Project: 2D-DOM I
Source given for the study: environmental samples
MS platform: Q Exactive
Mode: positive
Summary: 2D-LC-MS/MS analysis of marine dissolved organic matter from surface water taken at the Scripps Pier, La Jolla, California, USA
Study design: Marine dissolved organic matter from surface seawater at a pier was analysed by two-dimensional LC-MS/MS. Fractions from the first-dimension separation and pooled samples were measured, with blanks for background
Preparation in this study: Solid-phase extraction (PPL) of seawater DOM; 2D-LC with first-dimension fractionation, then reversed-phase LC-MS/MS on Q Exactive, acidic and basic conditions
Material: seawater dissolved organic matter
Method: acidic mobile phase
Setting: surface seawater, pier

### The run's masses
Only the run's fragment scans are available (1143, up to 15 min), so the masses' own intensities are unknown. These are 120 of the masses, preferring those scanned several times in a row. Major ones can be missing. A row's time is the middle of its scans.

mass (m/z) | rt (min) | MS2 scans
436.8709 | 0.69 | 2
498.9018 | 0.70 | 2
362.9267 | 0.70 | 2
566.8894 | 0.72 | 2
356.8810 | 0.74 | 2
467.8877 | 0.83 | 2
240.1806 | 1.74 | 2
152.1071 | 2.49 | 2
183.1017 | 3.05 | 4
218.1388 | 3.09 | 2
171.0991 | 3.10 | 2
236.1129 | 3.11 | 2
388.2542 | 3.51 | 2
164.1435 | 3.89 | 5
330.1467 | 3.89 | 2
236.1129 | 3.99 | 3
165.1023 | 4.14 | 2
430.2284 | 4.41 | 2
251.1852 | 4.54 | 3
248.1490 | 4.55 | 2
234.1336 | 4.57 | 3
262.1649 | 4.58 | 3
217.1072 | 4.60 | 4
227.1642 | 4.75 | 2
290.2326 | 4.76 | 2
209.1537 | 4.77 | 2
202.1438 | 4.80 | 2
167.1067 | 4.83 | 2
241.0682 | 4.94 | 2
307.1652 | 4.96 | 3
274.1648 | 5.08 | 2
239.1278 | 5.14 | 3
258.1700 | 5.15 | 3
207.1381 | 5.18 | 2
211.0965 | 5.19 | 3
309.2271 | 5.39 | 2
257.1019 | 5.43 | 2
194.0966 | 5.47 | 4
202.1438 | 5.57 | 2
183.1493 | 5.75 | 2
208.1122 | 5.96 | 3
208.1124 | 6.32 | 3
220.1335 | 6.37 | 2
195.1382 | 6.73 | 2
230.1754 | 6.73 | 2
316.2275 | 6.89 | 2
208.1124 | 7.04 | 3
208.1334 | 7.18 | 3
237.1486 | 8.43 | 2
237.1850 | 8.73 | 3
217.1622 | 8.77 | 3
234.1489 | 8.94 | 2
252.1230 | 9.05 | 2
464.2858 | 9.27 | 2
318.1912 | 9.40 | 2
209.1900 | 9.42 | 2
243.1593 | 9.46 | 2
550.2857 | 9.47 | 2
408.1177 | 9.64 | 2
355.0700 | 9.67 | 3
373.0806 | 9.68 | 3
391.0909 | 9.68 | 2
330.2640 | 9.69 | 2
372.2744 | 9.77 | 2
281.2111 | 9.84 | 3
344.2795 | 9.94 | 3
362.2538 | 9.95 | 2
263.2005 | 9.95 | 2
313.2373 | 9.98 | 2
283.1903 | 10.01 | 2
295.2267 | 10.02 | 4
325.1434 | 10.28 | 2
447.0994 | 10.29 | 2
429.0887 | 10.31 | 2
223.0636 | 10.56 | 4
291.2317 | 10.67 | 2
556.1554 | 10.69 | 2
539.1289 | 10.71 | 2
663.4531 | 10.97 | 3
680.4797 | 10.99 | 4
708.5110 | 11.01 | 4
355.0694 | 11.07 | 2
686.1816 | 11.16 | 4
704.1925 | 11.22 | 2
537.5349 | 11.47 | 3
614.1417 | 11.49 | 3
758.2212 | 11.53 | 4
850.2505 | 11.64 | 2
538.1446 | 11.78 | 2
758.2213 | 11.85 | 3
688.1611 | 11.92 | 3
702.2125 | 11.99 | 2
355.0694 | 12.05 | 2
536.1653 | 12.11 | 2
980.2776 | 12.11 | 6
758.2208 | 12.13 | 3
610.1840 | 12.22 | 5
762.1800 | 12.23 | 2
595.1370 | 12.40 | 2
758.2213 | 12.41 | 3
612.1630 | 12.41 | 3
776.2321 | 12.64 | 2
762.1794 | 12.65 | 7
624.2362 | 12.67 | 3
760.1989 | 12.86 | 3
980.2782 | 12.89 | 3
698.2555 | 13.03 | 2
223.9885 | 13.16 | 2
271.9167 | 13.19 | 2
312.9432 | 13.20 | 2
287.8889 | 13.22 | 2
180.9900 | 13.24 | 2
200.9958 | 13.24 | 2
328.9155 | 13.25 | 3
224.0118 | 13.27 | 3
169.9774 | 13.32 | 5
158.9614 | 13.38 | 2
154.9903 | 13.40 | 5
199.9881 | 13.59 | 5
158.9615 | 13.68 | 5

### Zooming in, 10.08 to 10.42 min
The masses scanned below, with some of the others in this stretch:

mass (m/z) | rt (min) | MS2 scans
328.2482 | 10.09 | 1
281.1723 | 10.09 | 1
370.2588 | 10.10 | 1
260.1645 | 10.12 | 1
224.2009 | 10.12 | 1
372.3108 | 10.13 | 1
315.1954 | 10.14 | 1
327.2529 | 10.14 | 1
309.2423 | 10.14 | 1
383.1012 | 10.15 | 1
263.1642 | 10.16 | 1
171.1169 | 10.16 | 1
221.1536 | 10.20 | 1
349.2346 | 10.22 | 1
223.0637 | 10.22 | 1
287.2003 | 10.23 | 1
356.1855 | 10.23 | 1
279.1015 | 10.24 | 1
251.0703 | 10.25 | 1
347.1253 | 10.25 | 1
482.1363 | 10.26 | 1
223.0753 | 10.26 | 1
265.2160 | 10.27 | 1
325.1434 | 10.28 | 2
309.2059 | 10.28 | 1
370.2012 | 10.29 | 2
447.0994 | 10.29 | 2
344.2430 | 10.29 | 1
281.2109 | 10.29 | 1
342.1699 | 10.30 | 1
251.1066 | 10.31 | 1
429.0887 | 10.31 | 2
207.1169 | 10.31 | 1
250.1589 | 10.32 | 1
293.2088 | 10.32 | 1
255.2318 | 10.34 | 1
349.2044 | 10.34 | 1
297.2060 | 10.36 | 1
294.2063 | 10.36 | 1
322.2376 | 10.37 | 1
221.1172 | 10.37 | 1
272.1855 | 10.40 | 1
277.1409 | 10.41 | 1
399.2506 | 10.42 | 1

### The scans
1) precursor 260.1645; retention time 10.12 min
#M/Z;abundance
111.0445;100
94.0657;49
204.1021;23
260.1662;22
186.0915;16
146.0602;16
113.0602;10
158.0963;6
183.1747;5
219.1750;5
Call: The ion is C16H22NO2+. Estimated probability 0.99. Likely class: Benzene and substituted derivatives.
Peaks:
260.1662 = C16H22NO2+ precursor
204.1021 = C12H14NO2+
186.0915 = C12H12NO+
158.0963 = C11H12N+
146.0602 = C9H8NO+
113.0602 = C6H9O2+
111.0445 = C6H7O2+
94.0657 = C6H8N+

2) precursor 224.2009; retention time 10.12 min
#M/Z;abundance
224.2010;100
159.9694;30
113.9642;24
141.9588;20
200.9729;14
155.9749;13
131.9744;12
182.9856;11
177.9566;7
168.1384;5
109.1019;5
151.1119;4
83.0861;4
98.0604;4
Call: The ion is C14H26NO+. Some main peaks are unassigned, so the spectrum may be mixed.

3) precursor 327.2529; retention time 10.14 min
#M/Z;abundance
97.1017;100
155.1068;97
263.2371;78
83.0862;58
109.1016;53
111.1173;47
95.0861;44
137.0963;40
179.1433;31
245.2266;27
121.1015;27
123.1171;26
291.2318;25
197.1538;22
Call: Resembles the [M+H]+ spectrum of FA 18:2 (m/z 281.2475); the precursor differs by +CH2O2. (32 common, 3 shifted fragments) So [M+H]+ of C19H34O4. Treat the relationship as a lead only.
Peaks:
291.2318 = C19H31O2+
263.2371 = C18H31O+
245.2266 = C18H29+
197.1538 = C12H21O2+
179.1433 = C12H19O+
155.1068 = C9H15O2+
137.0963 = C9H13O+
123.1171 = C9H15+
121.1015 = C9H13+
111.1173 = C8H15+
109.1016 = C8H13+
97.1017 = C7H13+
95.0861 = C7H11+
83.0862 = C6H11+

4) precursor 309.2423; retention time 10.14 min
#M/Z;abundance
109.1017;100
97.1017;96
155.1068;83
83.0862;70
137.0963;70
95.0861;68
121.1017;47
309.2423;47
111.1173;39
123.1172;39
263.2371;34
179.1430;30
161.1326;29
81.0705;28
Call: Comes out with scan 3, and together they fit one molecule, C19H34O4, as [M+H]+ there and [M+H-H2O]+ here. That would make the ion C19H33O3+.
Peaks:
309.2423 = C19H33O3+ precursor
263.2371 = C18H31O+
179.1430 = C12H19O+
161.1326 = C12H17+
155.1068 = C9H15O2+
137.0963 = C9H13O+
123.1172 = C9H15+
121.1017 = C9H13+
111.1173 = C8H15+
109.1017 = C8H13+
97.1017 = C7H13+
95.0861 = C7H11+
83.0862 = C6H11+
81.0705 = C6H9+

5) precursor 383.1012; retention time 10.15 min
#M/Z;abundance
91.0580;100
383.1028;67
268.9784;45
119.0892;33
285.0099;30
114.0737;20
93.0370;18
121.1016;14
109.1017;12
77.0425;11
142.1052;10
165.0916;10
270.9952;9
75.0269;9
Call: Small ions: 121.1016 C9H13+, 109.1017 C8H13+.

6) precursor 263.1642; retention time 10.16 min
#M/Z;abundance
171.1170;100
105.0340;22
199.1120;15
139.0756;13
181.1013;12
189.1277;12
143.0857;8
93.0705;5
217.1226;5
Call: The ion is C16H23O3+. Estimated probability 1.00.
Peaks:
217.1226 = C14H17O2+
199.1120 = C14H15O+
189.1277 = C13H17O+
181.1013 = C14H13+
171.1170 = C13H15+
143.0857 = C11H11+
139.0756 = C8H11O2+
105.0340 = C7H5O+
93.0705 = C7H9+

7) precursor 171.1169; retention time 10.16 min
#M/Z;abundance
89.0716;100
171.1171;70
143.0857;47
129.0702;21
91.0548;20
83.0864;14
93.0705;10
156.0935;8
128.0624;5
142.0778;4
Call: Ion formula probably C13H15+. Estimated probability 0.51.
Peaks:
171.1171 = C13H15+ precursor
143.0857 = C11H11+
129.0702 = C10H9+
93.0705 = C7H9+
91.0548 = C7H7+
83.0864 = C6H11+

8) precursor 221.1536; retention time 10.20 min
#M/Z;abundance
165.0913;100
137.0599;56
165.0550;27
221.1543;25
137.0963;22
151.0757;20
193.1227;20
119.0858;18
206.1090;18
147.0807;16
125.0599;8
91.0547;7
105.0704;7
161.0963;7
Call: [M+H]+ of C14H20O2; best candidate, uncertain: 2,6-Di-tert-butyl-1,4-benzoquinone, CC(C)(C)C1=CC(=O)C=C(C(C)(C)C)C1=O. Estimated probability 0.61.
Ranked candidates for C14H20O2 [M+H]+:
2,6-Di-tert-butyl-1,4-benzoquinone, CC(C)(C)C1=CC(=O)C=C(C(C)(C)C)C1=O 61%
CC(C)(C)C1=CC(=O)C(C(C)(C)C)=CC1=O 7%
2,2,5,7,8-Pentamethyl-6-chromanol, Cc1c(C)c2c(c(C)c1O)CCC(C)(C)O2 6%
2,6-di(butan-2-yl)cyclohexa-2,5-diene-1,4-dione, CCC(C)C1=CC(=O)C=C(C(C)CC)C1=O 4%
other 22%
Peaks:
221.1543 = C14H21O2+ precursor
193.1227 = C12H17O2+
165.0913 = C10H13O2+
161.0963 = C11H13O+
151.0757 = C9H11O2+
147.0807 = C10H11O+
137.0963 = C9H13O+
137.0599 = C8H9O2+
125.0599 = C7H9O2+
119.0858 = C9H11+
105.0704 = C8H9+
91.0547 = C7H7+

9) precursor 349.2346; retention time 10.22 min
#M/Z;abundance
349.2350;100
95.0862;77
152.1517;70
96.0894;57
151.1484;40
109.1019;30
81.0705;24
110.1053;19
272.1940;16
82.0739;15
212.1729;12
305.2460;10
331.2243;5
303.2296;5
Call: Elutes with scan 3, and together they fit one molecule, C19H34O4, as [M+H]+ there and [M+Na]+ here. So this ion is probably C19H34NaO4+.

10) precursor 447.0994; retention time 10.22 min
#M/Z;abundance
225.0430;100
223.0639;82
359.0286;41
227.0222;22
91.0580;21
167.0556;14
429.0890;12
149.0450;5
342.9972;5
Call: Reads as siloxane background ion. Estimated probability 0.95.

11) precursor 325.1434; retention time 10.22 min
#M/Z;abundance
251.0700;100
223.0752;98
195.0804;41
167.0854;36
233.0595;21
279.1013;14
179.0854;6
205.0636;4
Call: The ion is C20H21O4+. Estimated probability 1.00.
Peaks:
279.1013 = C18H15O3+
251.0700 = C16H11O3+
223.0752 = C15H11O2+
195.0804 = C14H11O+
179.0854 = C14H11+
167.0854 = C13H11+

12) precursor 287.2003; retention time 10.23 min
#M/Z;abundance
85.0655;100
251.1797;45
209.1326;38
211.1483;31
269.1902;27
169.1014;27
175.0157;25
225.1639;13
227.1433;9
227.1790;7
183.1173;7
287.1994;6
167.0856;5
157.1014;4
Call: The ion is C19H27O2+. Estimated probability 0.99.
Peaks:
287.1994 = C19H27O2+ precursor
269.1902 = C19H25O+
251.1797 = C19H23+
227.1433 = C16H19O+
225.1639 = C17H21+
211.1483 = C16H19+
209.1326 = C16H17+
183.1173 = C14H15+
169.1014 = C13H13+
157.1014 = C12H13+
85.0655 = C5H9O+

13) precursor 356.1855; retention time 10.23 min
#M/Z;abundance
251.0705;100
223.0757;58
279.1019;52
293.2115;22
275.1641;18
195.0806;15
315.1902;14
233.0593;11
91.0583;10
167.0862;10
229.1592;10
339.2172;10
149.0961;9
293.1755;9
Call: Ion formula probably C21H26NO4+. Estimated probability 0.78.
Peaks:
279.1019 = C18H15O3+
275.1641 = C17H23O3+
229.1592 = C16H21O+
223.0757 = C15H11O2+
195.0806 = C14H11O+
167.0862 = C13H11+
149.0961 = C10H13O+

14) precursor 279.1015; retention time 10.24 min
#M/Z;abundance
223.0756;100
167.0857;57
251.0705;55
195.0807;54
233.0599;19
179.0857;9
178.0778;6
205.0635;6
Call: The ion is C18H15O3+. Estimated probability 1.00.
Peaks:
251.0705 = C16H11O3+
233.0599 = C16H9O2+
223.0756 = C15H11O2+
195.0807 = C14H11O+
179.0857 = C14H11+
167.0857 = C13H11+

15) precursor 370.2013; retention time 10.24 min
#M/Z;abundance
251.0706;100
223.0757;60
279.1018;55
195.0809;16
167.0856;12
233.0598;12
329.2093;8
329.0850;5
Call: Ion formula probably C22H28NO4+. Some main peaks are unassigned, so the spectrum may be mixed.

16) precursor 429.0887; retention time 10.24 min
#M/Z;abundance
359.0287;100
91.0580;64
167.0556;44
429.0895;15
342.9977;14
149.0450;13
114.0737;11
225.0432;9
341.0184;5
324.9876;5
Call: Reads as siloxane background ion. Estimated probability 0.95.

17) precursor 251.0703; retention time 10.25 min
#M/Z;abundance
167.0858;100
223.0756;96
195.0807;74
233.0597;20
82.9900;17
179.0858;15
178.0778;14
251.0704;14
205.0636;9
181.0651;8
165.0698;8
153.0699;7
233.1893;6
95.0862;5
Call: The ion is C16H11O3+. Estimated probability 0.99.
Peaks:
251.0704 = C16H11O3+ precursor
233.0597 = C16H9O2+
223.0756 = C15H11O2+
195.0807 = C14H11O+
181.0651 = C13H9O+
179.0858 = C14H11+
178.0778 = C14H10+•
167.0858 = C13H11+
165.0698 = C13H9+
153.0699 = C12H9+

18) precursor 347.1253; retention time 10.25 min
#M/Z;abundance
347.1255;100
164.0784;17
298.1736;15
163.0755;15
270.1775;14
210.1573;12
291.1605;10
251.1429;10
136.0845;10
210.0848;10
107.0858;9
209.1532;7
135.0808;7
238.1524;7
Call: The ion is C20H20NaO4+. Another ion of the same compound would help confirm this.

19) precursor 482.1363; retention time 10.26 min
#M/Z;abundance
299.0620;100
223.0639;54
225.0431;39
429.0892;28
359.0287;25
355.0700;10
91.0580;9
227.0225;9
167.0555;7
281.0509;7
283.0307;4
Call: Reads as siloxane background ion. Estimated probability 0.95.

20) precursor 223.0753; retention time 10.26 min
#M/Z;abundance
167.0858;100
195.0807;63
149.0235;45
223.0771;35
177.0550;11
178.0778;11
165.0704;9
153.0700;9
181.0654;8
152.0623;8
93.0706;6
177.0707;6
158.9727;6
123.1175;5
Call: The ion is C15H11O2+. Estimated probability 1.00.
Ranked candidates for C15H10O2 [M+H]+:
benzalcoumaranone, O=C1Oc2ccccc2C1=Cc1ccccc1 25%
3-(phenylmethylene)-1-isobenzofuranone, O=C1OC(=Cc2ccccc2)c2ccccc21 7%
3-Phenylcoumarin, O=c1oc2ccccc2cc1-c1ccccc1 6%
4-phenylisochromen-1-one, O=c1occ(-c2ccccc2)c2ccccc12 3%
other 59%
Peaks:
223.0771 = C15H11O2+ precursor
195.0807 = C14H11O+
181.0654 = C13H9O+
178.0778 = C14H10+•
177.0707 = C14H9+
167.0858 = C13H11+
165.0704 = C13H9+
153.0700 = C12H9+

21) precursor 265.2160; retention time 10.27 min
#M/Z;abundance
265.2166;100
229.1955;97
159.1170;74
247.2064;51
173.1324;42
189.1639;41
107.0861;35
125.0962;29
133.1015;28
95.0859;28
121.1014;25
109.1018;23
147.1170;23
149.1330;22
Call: The ion is C17H29O2+. Estimated probability 0.99.
Peaks:
265.2166 = C17H29O2+ precursor
247.2064 = C17H27O+
229.1955 = C17H25+
189.1639 = C14H21+
149.1330 = C11H17+
147.1170 = C11H15+
133.1015 = C10H13+
125.0962 = C8H13O+
121.1014 = C9H13+
109.1018 = C8H13+
107.0861 = C8H11+
95.0859 = C7H11+

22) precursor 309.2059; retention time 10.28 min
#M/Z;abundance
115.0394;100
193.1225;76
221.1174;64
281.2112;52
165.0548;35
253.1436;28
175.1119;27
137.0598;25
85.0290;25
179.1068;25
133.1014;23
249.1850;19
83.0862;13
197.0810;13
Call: The ion is C18H29O4+. Estimated probability 1.00.
Peaks:
281.2112 = C17H29O3+
253.1436 = C14H21O4+
249.1850 = C16H25O2+
221.1174 = C13H17O3+
197.0810 = C10H13O4+
193.1225 = C12H17O2+
179.1068 = C11H15O2+
175.1119 = C12H15O+
165.0548 = C9H9O3+
137.0598 = C8H9O2+
133.1014 = C10H13+
115.0394 = C5H7O3+
85.0290 = C4H5O2+
83.0862 = C6H11+

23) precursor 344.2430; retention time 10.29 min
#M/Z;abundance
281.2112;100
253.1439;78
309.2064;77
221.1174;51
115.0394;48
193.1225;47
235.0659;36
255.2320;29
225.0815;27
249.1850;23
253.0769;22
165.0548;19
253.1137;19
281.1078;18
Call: Ion formula probably C18H34NO5+. Another ion of the same compound would help confirm this. Some main peaks are unassigned, so the spectrum may be mixed.

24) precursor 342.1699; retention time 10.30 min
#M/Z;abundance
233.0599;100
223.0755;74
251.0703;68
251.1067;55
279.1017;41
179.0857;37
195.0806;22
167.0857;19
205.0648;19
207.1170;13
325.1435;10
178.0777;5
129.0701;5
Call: Likely formula C20H20O4 ([M+NH4]+, ion C20H24NO4+). Estimated probability 0.99.
Ranked candidates for C20H20O4 [M+NH4]+:
diethyl (E)-2,3-diphenylbut-2-enedioate, CCOC(=O)C(=C(C(=O)OCC)c1ccccc1)c1ccccc1 50%
diethyl 9,10-dihydrophenanthrene-4,5-dicarboxylate, CCOC(=O)c1cccc2c1-c1c(cccc1C(=O)OCC)CC2 3%
other 47%
Peaks:
325.1435 = C20H21O4+
279.1017 = C18H15O3+
251.1067 = C17H15O2+
223.0755 = C15H11O2+
207.1170 = C16H15+
195.0806 = C14H11O+
179.0857 = C14H11+
167.0857 = C13H11+
129.0701 = C10H9+

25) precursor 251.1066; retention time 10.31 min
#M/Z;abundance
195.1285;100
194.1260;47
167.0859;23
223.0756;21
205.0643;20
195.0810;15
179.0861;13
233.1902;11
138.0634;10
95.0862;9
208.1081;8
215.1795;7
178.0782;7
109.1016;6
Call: The ion is C17H15O2+. A better scan would help confirm this.

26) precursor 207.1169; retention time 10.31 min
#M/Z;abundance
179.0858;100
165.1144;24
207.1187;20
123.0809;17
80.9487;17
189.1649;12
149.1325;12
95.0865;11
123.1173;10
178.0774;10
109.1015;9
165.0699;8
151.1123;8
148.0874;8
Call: Ion formula probably C16H15+.

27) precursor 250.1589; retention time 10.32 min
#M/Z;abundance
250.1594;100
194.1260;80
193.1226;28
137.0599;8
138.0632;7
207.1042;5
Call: Ion formula probably C18H20N+. A better scan would help confirm this.

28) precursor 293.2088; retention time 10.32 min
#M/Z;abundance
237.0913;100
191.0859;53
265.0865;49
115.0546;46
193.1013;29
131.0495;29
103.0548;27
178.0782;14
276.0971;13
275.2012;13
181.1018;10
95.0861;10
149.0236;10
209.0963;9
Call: Small ions: 95.0861 C7H11+.

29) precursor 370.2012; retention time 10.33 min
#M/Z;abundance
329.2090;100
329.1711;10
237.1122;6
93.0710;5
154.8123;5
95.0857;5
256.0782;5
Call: Ion formula probably C22H28NO4+. A better scan would help confirm this. Some main peaks are unassigned, so the spectrum may be mixed.

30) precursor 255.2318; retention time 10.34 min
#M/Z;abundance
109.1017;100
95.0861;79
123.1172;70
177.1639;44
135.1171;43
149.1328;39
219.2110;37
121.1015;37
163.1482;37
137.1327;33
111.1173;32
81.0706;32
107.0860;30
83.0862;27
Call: The ion is C16H31O2+. Estimated probability 1.00.
Peaks:
219.2110 = C16H27+
177.1639 = C13H21+
137.1327 = C10H17+
135.1171 = C10H15+
123.1172 = C9H15+
121.1015 = C9H13+
111.1173 = C8H15+
109.1017 = C8H13+
107.0860 = C8H11+
95.0861 = C7H11+
83.0862 = C6H11+
81.0706 = C6H9+

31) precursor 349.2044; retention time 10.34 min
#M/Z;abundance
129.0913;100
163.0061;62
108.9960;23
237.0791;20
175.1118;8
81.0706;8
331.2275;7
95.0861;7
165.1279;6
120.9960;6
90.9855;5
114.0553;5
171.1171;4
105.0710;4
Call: Candidate ion formulas, none certain: C17H33O5S+ 0.18. Small ions: 165.1279 C11H17O+, 129.0913 C7H13O2+, 95.0861 C7H11+, 81.0706 C6H9+.

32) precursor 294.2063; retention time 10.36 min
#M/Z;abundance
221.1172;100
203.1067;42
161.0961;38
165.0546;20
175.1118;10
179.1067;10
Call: The ion is C17H28NO3+. Estimated probability 1.00.
Peaks:
221.1172 = C13H17O3+
179.1067 = C11H15O2+
175.1118 = C12H15O+
165.0546 = C9H9O3+
161.0961 = C11H13O+

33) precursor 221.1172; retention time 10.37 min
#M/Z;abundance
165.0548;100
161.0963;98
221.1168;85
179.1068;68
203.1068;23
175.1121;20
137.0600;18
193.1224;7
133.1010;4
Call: The ion is C13H17O3+. Estimated probability 1.00.
Peaks:
221.1168 = C13H17O3+ precursor
203.1068 = C13H15O2+
193.1224 = C12H17O2+
179.1068 = C11H15O2+
175.1121 = C12H15O+
165.0548 = C9H9O3+
161.0963 = C11H13O+
137.0600 = C8H9O2+
133.1010 = C10H13+

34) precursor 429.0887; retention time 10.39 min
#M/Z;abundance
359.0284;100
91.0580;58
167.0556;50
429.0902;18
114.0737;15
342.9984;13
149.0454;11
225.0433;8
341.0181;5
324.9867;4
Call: Reads as siloxane background ion. Estimated probability 0.95.

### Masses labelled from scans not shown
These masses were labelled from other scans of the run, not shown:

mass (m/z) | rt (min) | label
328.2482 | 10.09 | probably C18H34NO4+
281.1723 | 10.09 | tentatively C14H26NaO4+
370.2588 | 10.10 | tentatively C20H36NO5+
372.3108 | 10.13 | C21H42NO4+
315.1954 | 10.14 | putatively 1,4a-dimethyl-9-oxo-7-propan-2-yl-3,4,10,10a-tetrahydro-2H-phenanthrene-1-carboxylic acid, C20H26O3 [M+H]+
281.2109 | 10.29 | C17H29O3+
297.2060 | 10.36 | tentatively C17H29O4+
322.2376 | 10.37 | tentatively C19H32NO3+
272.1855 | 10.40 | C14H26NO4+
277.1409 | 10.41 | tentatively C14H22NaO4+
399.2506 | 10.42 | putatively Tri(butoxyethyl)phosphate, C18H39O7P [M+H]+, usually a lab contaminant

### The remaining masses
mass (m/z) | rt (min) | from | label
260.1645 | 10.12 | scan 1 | C16H22NO2+
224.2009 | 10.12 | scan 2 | probably C14H26NO+ (the spectrum may be mixed)
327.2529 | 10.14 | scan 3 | probably C19H34O4 [M+H]+
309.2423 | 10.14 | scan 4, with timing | probably [M+H-H2O]+ of the molecule that gives 327.2529 (C19H34O4)
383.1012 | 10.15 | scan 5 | unknown
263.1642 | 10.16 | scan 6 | C16H23O3+
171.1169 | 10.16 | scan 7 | tentatively C13H15+
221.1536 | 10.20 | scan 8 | tentatively 2,6-Di-tert-butyl-1,4-benzoquinone, C14H20O2 [M+H]+, usually a lab contaminant
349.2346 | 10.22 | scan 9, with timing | probably [M+Na]+ of the molecule that gives 327.2529 (C19H34O4)
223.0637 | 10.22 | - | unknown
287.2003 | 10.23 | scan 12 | C19H27O2+
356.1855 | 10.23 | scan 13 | tentatively C21H26NO4+
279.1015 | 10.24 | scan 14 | C18H15O3+
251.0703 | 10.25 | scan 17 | C16H11O3+
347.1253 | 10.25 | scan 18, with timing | probably [M+Na]+ of the molecule that gives 342.1699 (C20H20O4)
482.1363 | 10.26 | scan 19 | probably a siloxane background ion
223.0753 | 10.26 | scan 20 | C15H11O2+
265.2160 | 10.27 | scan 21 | C17H29O2+
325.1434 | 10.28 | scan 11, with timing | probably [M+H]+ of the molecule that gives 342.1699 (C20H20O4)
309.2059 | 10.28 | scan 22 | C18H29O4+
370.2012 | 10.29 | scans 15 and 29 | tentatively C22H28NO4+ (the spectrum may be mixed)
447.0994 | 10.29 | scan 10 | probably a siloxane background ion
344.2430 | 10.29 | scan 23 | tentatively C18H34NO5+ (the spectrum may be mixed)
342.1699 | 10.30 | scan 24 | probably C20H20O4 [M+NH4]+
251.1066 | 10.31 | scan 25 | probably C17H15O2+
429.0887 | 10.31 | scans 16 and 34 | probably a siloxane background ion
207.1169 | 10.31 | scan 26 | tentatively C16H15+
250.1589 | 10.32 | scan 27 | tentatively C18H20N+
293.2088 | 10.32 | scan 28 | unknown
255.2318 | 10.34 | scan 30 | C16H31O2+
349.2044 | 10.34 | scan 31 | unknown
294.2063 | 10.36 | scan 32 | C17H28NO3+
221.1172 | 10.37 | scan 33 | C13H17O3+

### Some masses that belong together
- At 10.14 min, 3 masses probably come from one molecule, C19H34O4: 327.2529 [M+H]+, 349.2346 [M+Na]+ and 309.2423 [M+H-H2O]+.
- At 10.30 min, 3 masses probably come from one molecule, C20H20O4: 342.1699 [M+NH4]+, 325.1434 [M+H]+ and 347.1253 [M+Na]+.